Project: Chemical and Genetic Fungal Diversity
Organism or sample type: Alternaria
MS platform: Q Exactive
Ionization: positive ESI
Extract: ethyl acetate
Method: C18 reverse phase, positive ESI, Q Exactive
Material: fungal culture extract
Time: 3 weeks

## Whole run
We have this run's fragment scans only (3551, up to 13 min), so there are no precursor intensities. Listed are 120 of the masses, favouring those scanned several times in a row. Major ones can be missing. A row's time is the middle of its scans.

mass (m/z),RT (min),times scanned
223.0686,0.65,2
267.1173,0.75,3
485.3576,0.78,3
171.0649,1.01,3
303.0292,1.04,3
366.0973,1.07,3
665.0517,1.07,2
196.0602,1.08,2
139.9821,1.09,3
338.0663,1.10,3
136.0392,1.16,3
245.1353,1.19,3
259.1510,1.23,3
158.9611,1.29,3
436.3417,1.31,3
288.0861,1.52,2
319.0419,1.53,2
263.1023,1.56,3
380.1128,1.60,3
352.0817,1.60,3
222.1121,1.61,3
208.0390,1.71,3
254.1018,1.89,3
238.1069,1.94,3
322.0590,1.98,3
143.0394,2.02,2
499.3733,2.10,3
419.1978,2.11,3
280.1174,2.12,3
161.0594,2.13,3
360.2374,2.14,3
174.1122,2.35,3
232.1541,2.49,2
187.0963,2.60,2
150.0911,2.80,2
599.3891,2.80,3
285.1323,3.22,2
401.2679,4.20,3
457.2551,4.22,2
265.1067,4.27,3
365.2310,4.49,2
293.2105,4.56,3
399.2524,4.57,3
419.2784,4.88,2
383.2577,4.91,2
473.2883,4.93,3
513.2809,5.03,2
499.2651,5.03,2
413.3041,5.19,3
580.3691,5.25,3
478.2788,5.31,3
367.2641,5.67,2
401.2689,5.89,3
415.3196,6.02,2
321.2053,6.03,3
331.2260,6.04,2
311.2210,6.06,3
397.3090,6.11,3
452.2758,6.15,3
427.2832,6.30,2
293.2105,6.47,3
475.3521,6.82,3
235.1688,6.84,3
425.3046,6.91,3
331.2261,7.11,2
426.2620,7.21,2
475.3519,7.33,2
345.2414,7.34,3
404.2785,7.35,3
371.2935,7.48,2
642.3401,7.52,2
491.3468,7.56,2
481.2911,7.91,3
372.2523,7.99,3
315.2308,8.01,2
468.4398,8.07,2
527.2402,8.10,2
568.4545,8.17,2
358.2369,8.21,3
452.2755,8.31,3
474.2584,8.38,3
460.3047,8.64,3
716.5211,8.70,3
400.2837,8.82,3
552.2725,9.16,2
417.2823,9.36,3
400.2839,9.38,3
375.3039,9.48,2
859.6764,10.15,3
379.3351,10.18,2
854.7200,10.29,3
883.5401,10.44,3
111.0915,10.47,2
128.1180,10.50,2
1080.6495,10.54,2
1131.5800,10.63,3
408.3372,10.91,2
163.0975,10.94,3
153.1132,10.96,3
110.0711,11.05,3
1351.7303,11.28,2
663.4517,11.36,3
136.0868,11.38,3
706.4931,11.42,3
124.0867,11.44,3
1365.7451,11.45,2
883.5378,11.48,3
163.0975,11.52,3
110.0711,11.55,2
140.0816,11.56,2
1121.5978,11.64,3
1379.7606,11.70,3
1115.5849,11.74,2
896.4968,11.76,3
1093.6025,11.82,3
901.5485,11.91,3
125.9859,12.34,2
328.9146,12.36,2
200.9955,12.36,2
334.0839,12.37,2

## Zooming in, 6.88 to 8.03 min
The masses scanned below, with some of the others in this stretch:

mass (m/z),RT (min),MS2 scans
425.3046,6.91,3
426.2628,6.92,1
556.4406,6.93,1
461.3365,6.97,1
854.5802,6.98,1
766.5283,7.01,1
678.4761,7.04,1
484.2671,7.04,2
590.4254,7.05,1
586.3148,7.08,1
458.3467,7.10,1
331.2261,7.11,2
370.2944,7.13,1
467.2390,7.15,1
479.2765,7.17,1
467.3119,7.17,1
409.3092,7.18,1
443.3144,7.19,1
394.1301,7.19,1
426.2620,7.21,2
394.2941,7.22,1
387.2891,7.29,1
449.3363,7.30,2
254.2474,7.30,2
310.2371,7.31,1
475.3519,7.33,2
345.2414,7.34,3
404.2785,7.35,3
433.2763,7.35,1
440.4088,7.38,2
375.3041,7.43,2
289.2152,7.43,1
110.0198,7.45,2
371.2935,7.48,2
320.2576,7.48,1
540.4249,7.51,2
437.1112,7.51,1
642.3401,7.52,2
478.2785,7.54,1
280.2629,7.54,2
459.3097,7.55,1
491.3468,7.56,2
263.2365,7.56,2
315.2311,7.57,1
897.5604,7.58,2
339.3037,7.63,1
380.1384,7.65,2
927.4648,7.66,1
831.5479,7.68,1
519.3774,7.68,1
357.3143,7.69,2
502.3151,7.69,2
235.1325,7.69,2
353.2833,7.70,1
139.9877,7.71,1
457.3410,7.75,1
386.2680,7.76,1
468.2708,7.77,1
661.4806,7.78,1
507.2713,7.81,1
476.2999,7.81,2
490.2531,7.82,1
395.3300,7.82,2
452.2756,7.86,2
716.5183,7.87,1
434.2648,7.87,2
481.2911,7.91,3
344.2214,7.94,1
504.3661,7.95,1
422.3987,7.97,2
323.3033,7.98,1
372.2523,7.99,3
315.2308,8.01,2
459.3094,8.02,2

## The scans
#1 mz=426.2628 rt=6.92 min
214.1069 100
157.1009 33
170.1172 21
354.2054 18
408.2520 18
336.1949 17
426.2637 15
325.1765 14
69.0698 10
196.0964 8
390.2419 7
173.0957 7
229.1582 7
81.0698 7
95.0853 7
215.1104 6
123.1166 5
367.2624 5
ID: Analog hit: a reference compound | CCC(C)c1c(O)c(C(=O)C2C3C(C)CC(C)CC3C=CC2C2(C)OC2C)c(O)n1C | [M+H]+ | delta -4.0313 | -H4. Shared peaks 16, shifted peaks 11. So [M+H]+ of C26H35NO4. Treat the relationship as a lead only.
Peak formulas, by exact mass:
- 69.0698 C5H9+
- 81.0698 C6H9+
- 95.0853 C7H11+
- 157.1009 C12H13+
- 170.1172 C9H16NO2+
- 196.0964 C10H14NO3+
- 214.1069 C10H16NO4+
- 336.1949 C22H26NO2+
- 354.2054 C22H28NO3+
- 390.2419 C26H32NO2+
- 408.2520 C26H34NO3+
- 426.2637 C26H36NO4+ precursor

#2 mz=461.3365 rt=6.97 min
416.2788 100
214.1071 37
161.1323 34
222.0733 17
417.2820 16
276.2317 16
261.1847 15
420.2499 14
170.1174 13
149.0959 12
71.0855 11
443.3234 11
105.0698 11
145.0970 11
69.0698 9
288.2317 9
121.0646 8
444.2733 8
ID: Best ion formula, uncertain: C27H45N2O4+. (p = 0.63).
Peak formulas, by exact mass:
- 69.0698 C5H9+
- 71.0855 C5H11+
- 105.0698 C8H9+
- 121.0646 C8H9O+
- 145.0970 C6H13N2O2+
- 149.0959 C10H13O+
- 161.1323 C12H17+
- 170.1174 C9H16NO2+
- 214.1071 C10H16NO4+
- 261.1847 C17H25O2+
- 276.2317 C18H30NO+
- 288.2317 C19H30NO+
- 416.2788 C25H38NO4+

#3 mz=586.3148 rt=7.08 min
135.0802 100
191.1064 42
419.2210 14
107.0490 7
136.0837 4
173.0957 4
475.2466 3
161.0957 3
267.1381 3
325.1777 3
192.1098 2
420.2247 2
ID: Tentatively CC(C)(c1ccc(O)cc1)c1ccc(OCC(O)COc2ccc(C(C)(C)c3ccc(OCC4CO4)cc3)cc2)cc1 (C36H40O6, [M+NH4]+). (p = 0.57).
Peak formulas, by exact mass:
- 107.0490 C7H7O+
- 135.0802 C9H11O+
- 191.1064 C12H15O2+
- 419.2210 C27H31O4+
Chance of each structure for C36H40O6 [M+NH4]+:
- 0.57 CC(C)(c1ccc(O)cc1)c1ccc(OCC(O)COc2ccc(C(C)(C)c3ccc(OCC4CO4)cc3)cc2)cc1
- 0.12 CC1(C)c2ccc(cc2)OCC(O)COc2ccc(cc2)C(C)(C)c2ccc(cc2)OCC(O)COc2ccc1cc2
- 0.31 other

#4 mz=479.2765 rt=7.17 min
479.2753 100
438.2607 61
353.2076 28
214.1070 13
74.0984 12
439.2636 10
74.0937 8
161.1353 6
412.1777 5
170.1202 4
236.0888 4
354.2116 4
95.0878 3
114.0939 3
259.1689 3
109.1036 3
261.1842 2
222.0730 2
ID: Best ion formula, uncertain: C28H40NaO5+. This scan alone may not settle the call.

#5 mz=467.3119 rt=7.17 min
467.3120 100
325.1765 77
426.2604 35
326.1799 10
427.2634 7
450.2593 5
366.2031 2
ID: Best ion formula, uncertain: C28H44NaO4+. (p = 0.64).
Peak formulas, by exact mass:
- 325.1765 C19H26NaO3+
- 467.3120 C28H44NaO4+ precursor

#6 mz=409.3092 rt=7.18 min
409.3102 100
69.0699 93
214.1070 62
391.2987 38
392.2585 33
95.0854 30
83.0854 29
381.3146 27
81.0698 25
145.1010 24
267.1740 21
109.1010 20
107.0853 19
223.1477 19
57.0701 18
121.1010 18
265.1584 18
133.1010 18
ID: The ion is C28H41O2+. This scan alone may not settle the call. (p = 0.98).
Peak formulas, by exact mass:
- 57.0701 C4H9+
- 69.0699 C5H9+
- 81.0698 C6H9+
- 83.0854 C6H11+
- 95.0854 C7H11+
- 107.0853 C8H11+
- 109.1010 C8H13+
- 121.1010 C9H13+
- 133.1010 C10H13+
- 145.1010 C11H13+
- 223.1477 C17H19+
- 265.1584 C19H21O+
- 267.1740 C19H23O+
- 381.3146 C27H41O+
- 391.2987 C28H39O+
- 409.3102 C28H41O2+ precursor

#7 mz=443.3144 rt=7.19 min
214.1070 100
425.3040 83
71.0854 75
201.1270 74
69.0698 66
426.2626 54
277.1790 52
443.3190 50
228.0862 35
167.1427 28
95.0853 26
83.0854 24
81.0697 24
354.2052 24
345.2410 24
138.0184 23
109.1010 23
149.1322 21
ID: Precursor loses H2O to 425.3040. By mass alone: 167.1427 C11H19O+, 149.1322 C11H17+, 109.1010 C8H13+, 95.0853 C7H11+, 83.0854 C6H11+, 81.0697 C6H9+, 71.0854 C5H11+, 69.0698 C5H9+. Formula: undetermined. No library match.

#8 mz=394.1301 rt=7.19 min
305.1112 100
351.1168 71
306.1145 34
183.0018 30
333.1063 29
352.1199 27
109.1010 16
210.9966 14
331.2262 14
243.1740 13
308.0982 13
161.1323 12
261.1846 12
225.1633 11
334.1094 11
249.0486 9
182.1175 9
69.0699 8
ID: By mass alone: 161.1323 C12H17+, 109.1010 C8H13+, 69.0699 C5H9+. Formula: undetermined. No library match.

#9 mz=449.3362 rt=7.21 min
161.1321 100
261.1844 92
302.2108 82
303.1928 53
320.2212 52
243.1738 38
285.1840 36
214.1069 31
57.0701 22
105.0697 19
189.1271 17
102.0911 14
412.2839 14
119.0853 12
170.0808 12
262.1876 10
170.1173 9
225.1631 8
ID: Tentative formulas, best first: C26H45N2O4+ 0.63. The first would be C26H44N2O4 as [M+H]+. Under C26H45N2O4+: fragments: 320.2212 C19H30NO3+, 302.2108 C19H28NO2+, 261.1844 C17H25O2+, 243.1738 C17H23O+, 225.1631 C17H21+, 214.1069 C10H16NO4+, 189.1271 C13H17O+, 170.1173 C9H16NO2+, 170.0808 C8H12NO3+, 161.1321 C12H17+, 119.0853 C9H11+, 105.0697 C8H9+, 102.0911 C5H12NO+, 57.0701 C4H9+. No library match.

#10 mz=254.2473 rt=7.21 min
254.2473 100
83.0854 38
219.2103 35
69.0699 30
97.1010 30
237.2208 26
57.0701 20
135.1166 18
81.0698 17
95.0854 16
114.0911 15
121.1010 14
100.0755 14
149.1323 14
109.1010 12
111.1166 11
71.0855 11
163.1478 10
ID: Ion C16H32NO+, likely [M+H]+ of C16H31NO; structure open. (p = 0.75).
Peak formulas, by exact mass:
- 57.0701 C4H9+
- 69.0699 C5H9+
- 71.0855 C5H11+
- 81.0698 C6H9+
- 83.0854 C6H11+
- 95.0854 C7H11+
- 97.1010 C7H13+
- 100.0755 C5H10NO+
- 109.1010 C8H13+
- 111.1166 C8H15+
- 114.0911 C6H12NO+
- 121.1010 C9H13+
- 135.1166 C10H15+
- 219.2103 C16H27+
- 237.2208 C16H29O+
- 254.2473 C16H32NO+ precursor

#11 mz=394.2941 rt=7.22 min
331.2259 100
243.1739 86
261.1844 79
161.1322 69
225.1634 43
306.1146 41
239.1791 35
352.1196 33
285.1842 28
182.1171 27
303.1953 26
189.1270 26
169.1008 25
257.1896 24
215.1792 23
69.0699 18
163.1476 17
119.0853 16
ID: The ion is C23H40NO4+. This scan alone may not settle the call. (p = 0.94).
Peak formulas, by exact mass:
- 69.0699 C5H9+
- 119.0853 C9H11+
- 161.1322 C12H17+
- 163.1476 C12H19+
- 169.1008 C13H13+
- 182.1171 C10H16NO2+
- 189.1270 C13H17O+
- 215.1792 C16H23+
- 261.1844 C17H25O2+
- 331.2259 C21H31O3+

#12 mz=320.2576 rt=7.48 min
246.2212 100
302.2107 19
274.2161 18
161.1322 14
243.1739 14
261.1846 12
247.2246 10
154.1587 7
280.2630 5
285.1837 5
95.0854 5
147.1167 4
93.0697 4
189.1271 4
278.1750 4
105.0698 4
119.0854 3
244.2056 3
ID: Ion C20H34NO2+, likely [M+H]+ of C20H33NO2; structure open. (p = 0.84).
Peak formulas, by exact mass:
- 93.0697 C7H9+
- 95.0854 C7H11+
- 147.1167 C11H15+
- 154.1587 C10H20N+
- 161.1322 C12H17+
- 243.1739 C17H23O+
- 246.2212 C17H28N+
- 261.1846 C17H25O2+
- 274.2161 C18H28NO+

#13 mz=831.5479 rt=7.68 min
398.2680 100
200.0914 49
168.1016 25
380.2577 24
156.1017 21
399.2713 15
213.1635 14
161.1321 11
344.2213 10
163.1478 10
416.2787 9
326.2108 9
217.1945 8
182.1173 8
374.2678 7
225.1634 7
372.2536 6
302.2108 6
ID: The ion is C50H75N2O8+. This ion alone may not settle the call. (p = 0.92).
Peak formulas, by exact mass:
- 156.1017 C8H14NO2+
- 161.1321 C12H17+
- 163.1478 C12H19+
- 168.1016 C9H14NO2+
- 182.1173 C10H16NO2+
- 200.0914 C9H14NO4+
- 213.1635 C16H21+
- 217.1945 C16H25+
- 225.1634 C17H21+
- 302.2108 C19H28NO2+
- 326.2108 C21H28NO2+
- 344.2213 C21H30NO3+
- 372.2536 C23H34NO3+
- 374.2678 C23H36NO3+
- 380.2577 C25H34NO2+
- 398.2680 C25H36NO3+
- 416.2787 C25H38NO4+

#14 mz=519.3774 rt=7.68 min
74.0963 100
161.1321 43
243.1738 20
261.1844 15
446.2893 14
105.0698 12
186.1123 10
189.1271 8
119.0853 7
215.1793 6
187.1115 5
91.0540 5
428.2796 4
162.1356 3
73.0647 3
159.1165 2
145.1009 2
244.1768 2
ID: Tentative formulas, best first: C30H51N2O5+ 0.53. Under C30H51N2O5+: fragment formulas: 446.2893 C26H40NO5+, 261.1844 C17H25O2+, 243.1738 C17H23O+, 215.1793 C16H23+, 189.1271 C13H17O+, 187.1115 C13H15O+, 186.1123 C9H16NO3+, 161.1321 C12H17+, 119.0853 C9H11+, 105.0698 C8H9+, 91.0540 C7H7+, 74.0963 C4H12N+. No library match.

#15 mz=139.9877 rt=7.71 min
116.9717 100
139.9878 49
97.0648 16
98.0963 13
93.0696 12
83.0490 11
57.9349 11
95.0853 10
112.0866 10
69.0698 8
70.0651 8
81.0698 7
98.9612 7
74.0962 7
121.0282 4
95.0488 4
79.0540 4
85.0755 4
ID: Formula: undetermined. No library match.

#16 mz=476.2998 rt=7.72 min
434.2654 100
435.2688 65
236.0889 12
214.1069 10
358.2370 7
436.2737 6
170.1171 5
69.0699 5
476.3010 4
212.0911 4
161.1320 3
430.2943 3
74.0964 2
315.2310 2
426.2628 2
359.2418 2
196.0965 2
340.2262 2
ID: Best ion formula, uncertain: C27H42NO6+. This scan alone may not settle the call. (p = 0.86).
Peak formulas, by exact mass:
- 69.0699 C5H9+
- 170.1171 C9H16NO2+
- 212.0911 C10H14NO4+
- 214.1069 C10H16NO4+
- 358.2370 C22H32NO3+
- 434.2654 C25H38O6+•
- 476.3010 C27H42NO6+ precursor

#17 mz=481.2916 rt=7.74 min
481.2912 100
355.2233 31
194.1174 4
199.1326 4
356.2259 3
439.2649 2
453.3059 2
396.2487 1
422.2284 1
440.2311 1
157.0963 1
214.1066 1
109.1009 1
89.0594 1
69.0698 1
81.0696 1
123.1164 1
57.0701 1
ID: Ion C28H42NaO5+, likely [M+Na]+ of C28H42O5; structure open. (p = 0.78). Class: Prenol lipids.
Peak formulas, by exact mass:
- 199.1326 C11H19O3+
- 355.2233 C21H32NaO3+
- 481.2912 C28H42NaO5+ precursor

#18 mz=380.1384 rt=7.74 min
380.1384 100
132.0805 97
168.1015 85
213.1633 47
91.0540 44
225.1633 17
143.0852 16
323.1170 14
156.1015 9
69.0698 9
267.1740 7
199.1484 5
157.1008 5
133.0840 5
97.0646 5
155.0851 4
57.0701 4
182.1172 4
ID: [M+H]+ of C24H17N3O2; probably Benzomalvin B, CN1C(=O)c2ccccc2-n2c(nc3ccccc3c2=O)C1=Cc1ccccc1 or a near isomer. (p = 0.82).
Peak formulas, by exact mass:
- 91.0540 C7H7+
- 97.0646 C6H9O+
- 132.0805 C9H10N+
- 143.0852 C11H11+
- 155.0851 C12H11+
- 323.1170 C22H15N2O+
- 380.1384 C24H18N3O2+ precursor
Chance of each structure for C24H17N3O2 [M+H]+:
- 0.38 Benzomalvin B, CN1C(=O)c2ccccc2-n2c(nc3ccccc3c2=O)C1=Cc1ccccc1
- 0.62 other

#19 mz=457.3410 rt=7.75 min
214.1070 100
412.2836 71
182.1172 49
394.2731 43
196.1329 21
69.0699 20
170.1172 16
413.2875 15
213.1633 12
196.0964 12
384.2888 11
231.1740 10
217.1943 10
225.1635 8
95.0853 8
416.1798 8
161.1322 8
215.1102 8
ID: Ion C28H45N2O3+, likely [M+NH4]+ of C28H41NO3; structure open. This scan alone may not settle the call. (p = 0.73).
Peak formulas, by exact mass:
- 69.0699 C5H9+
- 95.0853 C7H11+
- 161.1322 C12H17+
- 170.1172 C9H16NO2+
- 182.1172 C10H16NO2+
- 196.0964 C10H14NO3+
- 196.1329 C11H18NO2+
- 213.1633 C16H21+
- 217.1943 C16H25+
- 225.1635 C17H21+
- 231.1740 C16H23O+
- 384.2888 C25H38NO2+
- 394.2731 C26H36NO2+
- 412.2836 C26H38NO3+

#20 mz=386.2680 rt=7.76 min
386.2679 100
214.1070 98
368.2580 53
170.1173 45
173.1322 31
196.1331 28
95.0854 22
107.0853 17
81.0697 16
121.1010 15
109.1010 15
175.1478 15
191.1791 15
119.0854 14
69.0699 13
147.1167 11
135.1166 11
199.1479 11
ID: Ion C24H36NO3+, likely [M+H]+ of C24H35NO3; structure open. (p = 0.79).
Peak formulas, by exact mass:
- 69.0699 C5H9+
- 81.0697 C6H9+
- 95.0854 C7H11+
- 107.0853 C8H11+
- 109.1010 C8H13+
- 119.0854 C9H11+
- 121.1010 C9H13+
- 135.1166 C10H15+
- 147.1167 C11H15+
- 170.1173 C9H16NO2+
- 173.1322 C13H17+
- 175.1478 C13H19+
- 191.1791 C14H23+
- 196.1331 C11H18NO2+
- 199.1479 C15H19+
- 368.2580 C24H34NO2+
- 386.2679 C24H36NO3+ precursor

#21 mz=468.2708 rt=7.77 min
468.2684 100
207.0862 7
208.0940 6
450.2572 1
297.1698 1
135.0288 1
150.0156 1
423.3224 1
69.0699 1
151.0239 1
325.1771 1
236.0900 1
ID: Tentative formulas, best first: C21H43NO8P+ 0.84; C26H39NNaO5+ 0.11. The first would be C21H42NO8P as [M+H]+. Under C21H43NO8P+: fragment formulas: 325.1771 C14H30O6P+, 135.0288 C4H7O5+, 69.0699 C5H9+. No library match.

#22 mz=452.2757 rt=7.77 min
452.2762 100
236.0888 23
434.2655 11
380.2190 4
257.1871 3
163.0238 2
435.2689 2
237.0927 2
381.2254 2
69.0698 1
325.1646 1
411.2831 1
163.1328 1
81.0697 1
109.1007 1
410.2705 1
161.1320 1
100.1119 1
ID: Ion C26H39NNaO4+, likely [M+Na]+ of C26H39NO4; structure open. This scan alone may not settle the call. (p = 0.88).
Peak formulas, by exact mass:
- 69.0698 C5H9+
- 163.1328 C8H19O3+
- 236.0888 C10H15NNaO4+
- 257.1871 C16H26NaO+
- 380.2190 C22H31NNaO3+
- 434.2655 C26H37NNaO3+
- 452.2762 C26H39NNaO4+ precursor

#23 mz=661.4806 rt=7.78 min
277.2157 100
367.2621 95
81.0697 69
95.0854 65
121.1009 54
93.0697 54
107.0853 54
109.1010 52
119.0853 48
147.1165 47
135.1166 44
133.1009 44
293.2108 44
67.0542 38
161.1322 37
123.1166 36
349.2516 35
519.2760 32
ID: Tentative formulas, best first: C43H65O5+ 0.63. The first would be C43H64O5 as [M+H]+. Under C43H65O5+: fragments: 367.2621 C25H35O2+, 349.2516 C25H33O+, 293.2108 C18H29O3+, 277.2157 C18H29O2+, 161.1322 C12H17+, 147.1165 C11H15+, 135.1166 C10H15+, 133.1009 C10H13+, 123.1166 C9H15+, 121.1009 C9H13+, 119.0853 C9H11+, 109.1010 C8H13+, 107.0853 C8H11+, 95.0854 C7H11+, 93.0697 C7H9+, 81.0697 C6H9+, 67.0542 C5H7+. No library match.

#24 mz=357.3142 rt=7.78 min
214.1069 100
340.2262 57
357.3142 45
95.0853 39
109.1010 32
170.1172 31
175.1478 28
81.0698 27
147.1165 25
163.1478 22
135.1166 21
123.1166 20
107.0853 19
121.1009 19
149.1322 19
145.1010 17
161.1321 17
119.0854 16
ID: Ion C25H41O+, likely [M+H]+ of C25H40O; structure open. (p = 0.74).
Peak formulas, by exact mass:
- 81.0698 C6H9+
- 95.0853 C7H11+
- 107.0853 C8H11+
- 109.1010 C8H13+
- 119.0854 C9H11+
- 121.1009 C9H13+
- 123.1166 C9H15+
- 135.1166 C10H15+
- 145.1010 C11H13+
- 147.1165 C11H15+
- 149.1322 C11H17+
- 161.1321 C12H17+
- 163.1478 C12H19+
- 175.1478 C13H19+
- 357.3142 C25H41O+ precursor

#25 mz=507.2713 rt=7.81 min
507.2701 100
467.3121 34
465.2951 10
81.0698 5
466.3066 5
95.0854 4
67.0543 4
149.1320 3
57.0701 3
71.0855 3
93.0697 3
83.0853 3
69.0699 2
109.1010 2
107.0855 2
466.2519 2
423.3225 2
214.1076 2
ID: Best ion formula, uncertain: C29H40NaO6+. This ion alone may not settle the call.

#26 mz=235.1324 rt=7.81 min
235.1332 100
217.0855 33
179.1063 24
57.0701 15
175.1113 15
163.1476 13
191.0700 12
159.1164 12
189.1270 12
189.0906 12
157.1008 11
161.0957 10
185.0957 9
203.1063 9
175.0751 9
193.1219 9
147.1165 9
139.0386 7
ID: The ion is C14H19O3+. (p = 1.00).
Peak formulas, by exact mass:
- 57.0701 C4H9+
- 139.0386 C7H7O3+
- 147.1165 C11H15+
- 157.1008 C12H13+
- 159.1164 C12H15+
- 161.0957 C11H13O+
- 163.1476 C12H19+
- 175.0751 C11H11O2+
- 175.1113 C12H15O+
- 179.1063 C11H15O2+
- 185.0957 C13H13O+
- 189.0906 C12H13O2+
- 189.1270 C13H17O+
- 191.0700 C11H11O3+
- 193.1219 C12H17O2+
- 203.1063 C13H15O2+
- 235.1332 C14H19O3+ precursor

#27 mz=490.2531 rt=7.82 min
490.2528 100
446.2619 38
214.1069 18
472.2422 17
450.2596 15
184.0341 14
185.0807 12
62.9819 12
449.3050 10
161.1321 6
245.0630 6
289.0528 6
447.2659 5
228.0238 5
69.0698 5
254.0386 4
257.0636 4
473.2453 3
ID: Precursor loses H2O to 472.2422. Tentative formulas, best first: C21H42NNaO8P+ 0.75. The first would be C21H42NO8P as [M+Na]+. Under C21H42NNaO8P+: fragment formulas: 472.2422 C21H40NNaO7P+, 446.2619 C20H42NNaO6P+, 254.0386 C5H14NNaO7P+, 228.0238 C3H12NNaO7P+, 214.1069 C10H16NO4+, 185.0807 C9H13O4+, 161.1321 C12H17+, 69.0698 C5H9+. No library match.

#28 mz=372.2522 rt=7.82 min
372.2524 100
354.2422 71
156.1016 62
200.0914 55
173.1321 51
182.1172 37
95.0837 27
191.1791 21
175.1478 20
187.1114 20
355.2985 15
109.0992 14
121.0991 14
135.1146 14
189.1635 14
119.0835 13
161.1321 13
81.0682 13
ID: Ion C23H34NO3+, likely [M+H]+ of C23H33NO3; structure open. This scan alone may not settle the call. (p = 0.80).
Peak formulas, by exact mass:
- 156.1016 C8H14NO2+
- 161.1321 C12H17+
- 173.1321 C13H17+
- 175.1478 C13H19+
- 182.1172 C10H16NO2+
- 187.1114 C13H15O+
- 189.1635 C14H21+
- 191.1791 C14H23+
- 354.2422 C23H32NO2+
- 372.2524 C23H34NO3+ precursor

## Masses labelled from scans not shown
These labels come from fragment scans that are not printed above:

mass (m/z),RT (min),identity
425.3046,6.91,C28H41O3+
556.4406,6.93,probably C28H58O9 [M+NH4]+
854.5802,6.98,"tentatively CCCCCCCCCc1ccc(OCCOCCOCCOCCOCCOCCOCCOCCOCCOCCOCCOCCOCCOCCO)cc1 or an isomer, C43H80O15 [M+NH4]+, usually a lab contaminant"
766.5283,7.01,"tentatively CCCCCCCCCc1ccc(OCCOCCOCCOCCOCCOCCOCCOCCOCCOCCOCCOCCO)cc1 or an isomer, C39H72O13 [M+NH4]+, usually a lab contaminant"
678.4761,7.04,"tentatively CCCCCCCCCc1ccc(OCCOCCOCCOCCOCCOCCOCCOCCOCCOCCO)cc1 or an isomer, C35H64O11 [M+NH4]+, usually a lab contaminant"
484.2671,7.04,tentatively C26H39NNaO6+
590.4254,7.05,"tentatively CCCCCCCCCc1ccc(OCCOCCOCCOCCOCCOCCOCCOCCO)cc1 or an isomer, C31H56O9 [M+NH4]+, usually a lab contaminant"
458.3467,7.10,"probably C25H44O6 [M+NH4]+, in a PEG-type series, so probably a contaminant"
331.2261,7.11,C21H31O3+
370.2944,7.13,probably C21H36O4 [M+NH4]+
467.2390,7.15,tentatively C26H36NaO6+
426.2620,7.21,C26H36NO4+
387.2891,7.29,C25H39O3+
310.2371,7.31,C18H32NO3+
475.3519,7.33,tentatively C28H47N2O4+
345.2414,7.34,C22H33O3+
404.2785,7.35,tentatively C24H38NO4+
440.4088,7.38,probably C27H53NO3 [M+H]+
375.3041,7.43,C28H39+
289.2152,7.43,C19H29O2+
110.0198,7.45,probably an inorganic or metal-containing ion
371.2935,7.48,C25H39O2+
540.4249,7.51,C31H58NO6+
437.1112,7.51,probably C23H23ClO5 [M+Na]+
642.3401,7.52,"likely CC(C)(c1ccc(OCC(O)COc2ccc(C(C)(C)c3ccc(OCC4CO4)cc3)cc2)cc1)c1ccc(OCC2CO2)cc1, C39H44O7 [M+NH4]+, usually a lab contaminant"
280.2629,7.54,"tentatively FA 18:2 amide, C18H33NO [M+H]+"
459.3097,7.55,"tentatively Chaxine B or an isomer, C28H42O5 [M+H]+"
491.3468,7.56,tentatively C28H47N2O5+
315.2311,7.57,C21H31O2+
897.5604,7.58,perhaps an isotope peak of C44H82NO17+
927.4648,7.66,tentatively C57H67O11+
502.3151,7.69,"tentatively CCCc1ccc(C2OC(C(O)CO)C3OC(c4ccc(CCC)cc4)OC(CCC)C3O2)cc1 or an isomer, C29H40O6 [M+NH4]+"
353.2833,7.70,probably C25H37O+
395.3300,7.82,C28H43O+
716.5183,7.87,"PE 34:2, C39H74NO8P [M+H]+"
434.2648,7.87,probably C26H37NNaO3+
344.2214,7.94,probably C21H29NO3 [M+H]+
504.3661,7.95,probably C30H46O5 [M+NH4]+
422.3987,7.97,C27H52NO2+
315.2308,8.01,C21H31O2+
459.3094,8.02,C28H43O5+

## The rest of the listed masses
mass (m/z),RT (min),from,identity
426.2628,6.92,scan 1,probably C26H35NO4 [M+H]+
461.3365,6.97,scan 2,tentatively C27H45N2O4+
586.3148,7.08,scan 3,"tentatively CC(C)(c1ccc(O)cc1)c1ccc(OCC(O)COc2ccc(C(C)(C)c3ccc(OCC4CO4)cc3)cc2)cc1, C36H40O6 [M+NH4]+, usually a lab contaminant"
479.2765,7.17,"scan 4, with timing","tentatively C28H40NaO5+, though it may just be [M+K]+ of the molecule that gives 458.3467 (C25H44O6)"
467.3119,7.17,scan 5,tentatively C28H44NaO4+
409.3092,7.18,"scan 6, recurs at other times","probably C28H41O2+ (perhaps background, or a peak's tail)"
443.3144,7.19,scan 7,unknown
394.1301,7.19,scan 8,unknown
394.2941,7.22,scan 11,probably C23H40NO4+
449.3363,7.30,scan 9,unknown
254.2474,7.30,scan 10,probably C16H31NO [M+H]+
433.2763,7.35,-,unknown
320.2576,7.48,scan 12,probably C20H33NO2 [M+H]+
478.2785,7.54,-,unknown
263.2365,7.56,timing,probably [M+H-NH3]+ of the molecule that gives 280.2629 (tentatively FA 18:2 amide)
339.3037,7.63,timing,probably [M+H-H2O]+ of the molecule that gives 357.3143 (C25H40O)
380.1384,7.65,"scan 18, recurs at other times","likely Benzomalvin B or an isomer, C24H17N3O2 [M+H]+ (perhaps background, or a peak's tail)"
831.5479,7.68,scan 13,probably C50H75N2O8+
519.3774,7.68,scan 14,unknown
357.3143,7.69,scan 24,probably C25H40O [M+H]+
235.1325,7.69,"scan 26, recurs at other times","C14H19O3+ (perhaps background, or a peak's tail)"
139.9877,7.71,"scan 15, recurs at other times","unknown (perhaps background, or a peak's tail)"
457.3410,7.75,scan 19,probably C28H41NO3 [M+NH4]+
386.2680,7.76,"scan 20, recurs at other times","probably C24H35NO3 [M+H]+ (perhaps background, or a peak's tail)"
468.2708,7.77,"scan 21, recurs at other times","unknown (perhaps background, or a peak's tail)"
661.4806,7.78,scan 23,unknown
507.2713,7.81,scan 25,tentatively C29H40NaO6+
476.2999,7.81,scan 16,tentatively C27H42NO6+
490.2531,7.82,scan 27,unknown
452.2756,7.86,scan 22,probably C26H39NO4 [M+Na]+
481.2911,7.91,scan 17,probably C28H42O5 [M+Na]+
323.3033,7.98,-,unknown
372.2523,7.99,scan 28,probably C23H33NO3 [M+H]+

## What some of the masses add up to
- At 7.54 min, 2 masses probably come from one molecule, tentatively FA 18:2 amide (C18H33NO): 280.2629 [M+H]+ and 263.2365 [M+H-NH3]+.
- At 7.69 min, 2 masses probably come from one molecule, C25H40O: 357.3143 [M+H]+ and 339.3037 [M+H-H2O]+.